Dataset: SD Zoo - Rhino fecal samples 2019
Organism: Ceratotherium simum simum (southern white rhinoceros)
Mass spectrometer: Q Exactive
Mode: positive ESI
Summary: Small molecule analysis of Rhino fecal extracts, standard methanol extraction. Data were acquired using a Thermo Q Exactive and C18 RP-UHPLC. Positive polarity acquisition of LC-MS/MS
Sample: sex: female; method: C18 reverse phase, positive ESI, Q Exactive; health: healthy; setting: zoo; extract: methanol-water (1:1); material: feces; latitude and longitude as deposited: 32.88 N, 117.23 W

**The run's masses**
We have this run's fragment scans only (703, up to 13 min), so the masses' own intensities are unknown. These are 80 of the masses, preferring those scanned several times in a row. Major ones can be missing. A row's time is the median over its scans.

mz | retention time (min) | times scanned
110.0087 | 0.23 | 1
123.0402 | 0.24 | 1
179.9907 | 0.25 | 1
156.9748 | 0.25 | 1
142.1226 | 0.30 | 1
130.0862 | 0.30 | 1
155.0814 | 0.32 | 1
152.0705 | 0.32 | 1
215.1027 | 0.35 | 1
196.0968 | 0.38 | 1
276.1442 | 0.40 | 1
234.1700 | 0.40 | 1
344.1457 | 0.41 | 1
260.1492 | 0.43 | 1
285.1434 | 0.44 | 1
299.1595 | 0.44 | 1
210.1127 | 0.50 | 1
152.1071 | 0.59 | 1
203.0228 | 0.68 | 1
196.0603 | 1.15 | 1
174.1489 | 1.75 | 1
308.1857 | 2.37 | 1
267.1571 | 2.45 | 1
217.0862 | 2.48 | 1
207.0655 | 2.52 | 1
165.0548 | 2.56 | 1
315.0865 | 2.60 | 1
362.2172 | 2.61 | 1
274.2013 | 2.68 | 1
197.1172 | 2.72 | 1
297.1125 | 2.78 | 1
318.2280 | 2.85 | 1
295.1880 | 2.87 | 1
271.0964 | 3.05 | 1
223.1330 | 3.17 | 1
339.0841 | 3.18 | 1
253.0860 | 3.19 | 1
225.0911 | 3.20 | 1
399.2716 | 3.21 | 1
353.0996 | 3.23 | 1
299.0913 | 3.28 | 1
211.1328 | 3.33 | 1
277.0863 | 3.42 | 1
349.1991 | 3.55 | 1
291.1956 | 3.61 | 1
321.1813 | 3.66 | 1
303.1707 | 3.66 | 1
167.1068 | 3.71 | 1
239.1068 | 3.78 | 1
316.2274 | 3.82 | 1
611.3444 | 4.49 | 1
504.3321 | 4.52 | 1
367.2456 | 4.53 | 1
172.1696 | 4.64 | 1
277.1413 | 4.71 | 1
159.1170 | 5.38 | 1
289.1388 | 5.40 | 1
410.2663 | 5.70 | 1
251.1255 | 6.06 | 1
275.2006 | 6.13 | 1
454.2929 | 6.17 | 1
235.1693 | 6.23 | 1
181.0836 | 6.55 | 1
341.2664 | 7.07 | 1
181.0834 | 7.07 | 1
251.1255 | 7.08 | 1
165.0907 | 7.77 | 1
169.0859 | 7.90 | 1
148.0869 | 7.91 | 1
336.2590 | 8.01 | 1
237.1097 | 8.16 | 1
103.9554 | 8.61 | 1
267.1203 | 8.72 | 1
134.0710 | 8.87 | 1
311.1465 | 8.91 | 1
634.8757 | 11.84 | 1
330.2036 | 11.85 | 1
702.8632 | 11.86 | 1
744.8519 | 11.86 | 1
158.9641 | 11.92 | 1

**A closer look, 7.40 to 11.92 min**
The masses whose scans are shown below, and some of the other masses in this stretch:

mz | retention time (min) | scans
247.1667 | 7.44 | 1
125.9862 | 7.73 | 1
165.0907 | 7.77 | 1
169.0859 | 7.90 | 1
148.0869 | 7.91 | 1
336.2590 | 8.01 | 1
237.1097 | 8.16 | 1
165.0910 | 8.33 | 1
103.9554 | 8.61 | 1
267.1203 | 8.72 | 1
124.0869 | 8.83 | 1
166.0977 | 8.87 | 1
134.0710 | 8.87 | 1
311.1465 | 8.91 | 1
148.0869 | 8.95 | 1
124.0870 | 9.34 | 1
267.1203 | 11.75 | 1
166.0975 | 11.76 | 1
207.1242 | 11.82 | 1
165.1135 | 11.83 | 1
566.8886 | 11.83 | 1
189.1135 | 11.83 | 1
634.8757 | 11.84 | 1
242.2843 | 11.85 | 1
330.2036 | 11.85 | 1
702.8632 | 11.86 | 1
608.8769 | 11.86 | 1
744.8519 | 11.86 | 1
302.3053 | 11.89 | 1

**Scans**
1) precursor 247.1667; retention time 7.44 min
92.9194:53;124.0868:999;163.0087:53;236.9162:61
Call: Composition C12H19N6+; not identified further. Another ion of the same compound would help confirm this. Confidence 0.95.
Annotated peaks: 124.0868 C6H10N3+

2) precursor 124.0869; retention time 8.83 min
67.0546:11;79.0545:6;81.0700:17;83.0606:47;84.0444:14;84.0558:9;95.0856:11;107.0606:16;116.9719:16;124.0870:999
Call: Composition C6H10N3+; not identified further. Confidence 1.00. Likely class: Diazines.
Annotated peaks: 67.0546 C5H7+ | 83.0606 C4H7N2+ | 84.0558 C3H6N3+ | 107.0606 C6H7N2+ | 124.0870 C6H10N3+ precursor

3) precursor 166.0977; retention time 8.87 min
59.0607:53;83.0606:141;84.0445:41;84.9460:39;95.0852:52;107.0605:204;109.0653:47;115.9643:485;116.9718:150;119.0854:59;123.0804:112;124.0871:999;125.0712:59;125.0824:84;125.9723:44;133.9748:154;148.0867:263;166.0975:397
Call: C8H12N3O+; most likely C8H11N3O as [M+H]+. No structure assigned. Confidence 0.93.
Annotated peaks: 59.0607 C2H7N2+ | 83.0606 C4H7N2+ | 84.0445 C4H6NO+ | 95.0852 C7H11+ | 107.0605 C6H7N2+ | 124.0871 C6H10N3+ | 125.0712 C6H9N2O+ | 148.0867 C8H10N3+ | 166.0975 C8H12N3O+ precursor

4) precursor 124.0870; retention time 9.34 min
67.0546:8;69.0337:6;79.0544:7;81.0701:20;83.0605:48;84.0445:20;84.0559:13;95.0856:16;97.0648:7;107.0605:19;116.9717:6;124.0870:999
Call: Composition C6H10N3+; not identified further. Confidence 1.00. Likely class: Diazines.
Annotated peaks: 67.0546 C5H7+ | 83.0605 C4H7N2+ | 84.0559 C3H6N3+ | 107.0605 C6H7N2+ | 124.0870 C6H10N3+ precursor

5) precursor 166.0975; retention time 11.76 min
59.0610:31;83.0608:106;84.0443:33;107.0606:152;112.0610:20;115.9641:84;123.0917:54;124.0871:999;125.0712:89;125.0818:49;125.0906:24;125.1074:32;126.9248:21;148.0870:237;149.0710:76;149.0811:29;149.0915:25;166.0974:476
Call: Composition C8H12N3O+; not identified further. Confidence 0.99.
Annotated peaks: 83.0608 C4H7N2+ | 107.0606 C6H7N2+ | 123.0917 C7H11N2+ | 124.0871 C6H10N3+ | 125.0712 C6H9N2O+ | 148.0870 C8H10N3+ | 149.0710 C8H9N2O+ | 166.0974 C8H12N3O+ precursor

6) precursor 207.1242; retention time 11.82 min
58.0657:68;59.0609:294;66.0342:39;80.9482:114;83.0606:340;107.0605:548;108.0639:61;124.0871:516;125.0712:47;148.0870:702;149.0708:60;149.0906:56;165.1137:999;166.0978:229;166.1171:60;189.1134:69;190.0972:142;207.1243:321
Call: Composition C10H15N4O+; not identified further. Confidence 0.99.
Annotated peaks: 58.0657 C3H8N+ | 59.0609 C2H7N2+ | 83.0606 C4H7N2+ | 107.0605 C6H7N2+ | 124.0871 C6H10N3+ | 125.0712 C6H9N2O+ | 148.0870 C8H10N3+ | 149.0708 C8H9N2O+ | 165.1137 C8H13N4+ | 166.0978 C8H12N3O+ | 189.1134 C10H13N4+ | 190.0972 C10H12N3O+ | 207.1243 C10H15N4O+ precursor

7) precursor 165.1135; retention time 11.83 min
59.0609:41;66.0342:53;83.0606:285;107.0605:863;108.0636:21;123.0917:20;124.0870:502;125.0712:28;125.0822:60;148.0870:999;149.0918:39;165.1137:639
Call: Composition C8H13N4+; not identified further. Confidence 1.00.
Annotated peaks: 59.0609 C2H7N2+ | 66.0342 C4H4N+ | 83.0606 C4H7N2+ | 107.0605 C6H7N2+ | 124.0870 C6H10N3+ | 125.0822 C5H9N4+ | 148.0870 C8H10N3+ | 165.1137 C8H13N4+ precursor

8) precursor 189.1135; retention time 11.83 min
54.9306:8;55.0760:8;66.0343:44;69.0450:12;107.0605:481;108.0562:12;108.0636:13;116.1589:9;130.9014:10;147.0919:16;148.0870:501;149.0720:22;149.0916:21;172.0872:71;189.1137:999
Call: Composition C10H13N4+; not identified further. Confidence 0.99.
Annotated peaks: 66.0343 C4H4N+ | 107.0605 C6H7N2+ | 148.0870 C8H10N3+ | 172.0872 C10H10N3+ | 189.1137 C10H13N4+ precursor

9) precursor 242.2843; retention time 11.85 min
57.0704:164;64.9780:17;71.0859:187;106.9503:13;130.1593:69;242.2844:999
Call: Composition C16H36N+; not identified further. Confidence 1.00. Likely class: Organonitrogen compounds.
Annotated peaks: 57.0704 C4H9+ | 71.0859 C5H11+ | 130.1593 C8H20N+ | 242.2844 C16H36N+ precursor

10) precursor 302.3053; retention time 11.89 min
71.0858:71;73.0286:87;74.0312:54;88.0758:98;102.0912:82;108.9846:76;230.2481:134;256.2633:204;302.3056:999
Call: Composition C18H40NO2+; not identified further. Confidence 1.00.
Annotated peaks: 71.0858 C5H11+ | 73.0286 C3H5O2+ | 230.2481 C14H32NO+ | 256.2633 C16H34NO+ | 302.3056 C18H40NO2+ precursor

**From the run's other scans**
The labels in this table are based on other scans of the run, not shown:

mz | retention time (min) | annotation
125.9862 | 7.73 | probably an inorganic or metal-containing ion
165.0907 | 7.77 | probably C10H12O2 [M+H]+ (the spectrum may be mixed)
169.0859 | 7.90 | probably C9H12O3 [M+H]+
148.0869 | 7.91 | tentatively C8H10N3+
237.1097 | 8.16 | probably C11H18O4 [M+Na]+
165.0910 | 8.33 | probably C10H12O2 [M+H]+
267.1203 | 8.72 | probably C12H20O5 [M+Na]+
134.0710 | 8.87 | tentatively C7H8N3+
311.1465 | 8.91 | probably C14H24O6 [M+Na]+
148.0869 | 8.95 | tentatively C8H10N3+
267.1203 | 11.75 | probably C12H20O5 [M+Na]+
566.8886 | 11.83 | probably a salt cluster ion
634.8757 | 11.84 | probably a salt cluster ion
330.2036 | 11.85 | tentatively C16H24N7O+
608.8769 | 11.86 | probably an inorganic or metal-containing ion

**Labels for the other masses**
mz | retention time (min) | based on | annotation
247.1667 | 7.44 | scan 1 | probably C12H19N6+
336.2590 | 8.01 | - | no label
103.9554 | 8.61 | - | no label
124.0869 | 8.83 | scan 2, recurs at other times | C6H10N3+ (perhaps background, or a peak's tail)
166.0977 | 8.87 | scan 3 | probably C8H11N3O [M+H]+
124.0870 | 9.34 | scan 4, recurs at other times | C6H10N3+ (perhaps background, or a peak's tail)
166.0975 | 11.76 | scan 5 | C8H12N3O+
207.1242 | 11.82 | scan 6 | C10H15N4O+
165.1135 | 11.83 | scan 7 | C8H13N4+
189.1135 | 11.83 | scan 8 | C10H13N4+
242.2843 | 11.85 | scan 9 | C16H36N+
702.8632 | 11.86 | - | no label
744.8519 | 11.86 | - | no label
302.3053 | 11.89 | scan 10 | C18H40NO2+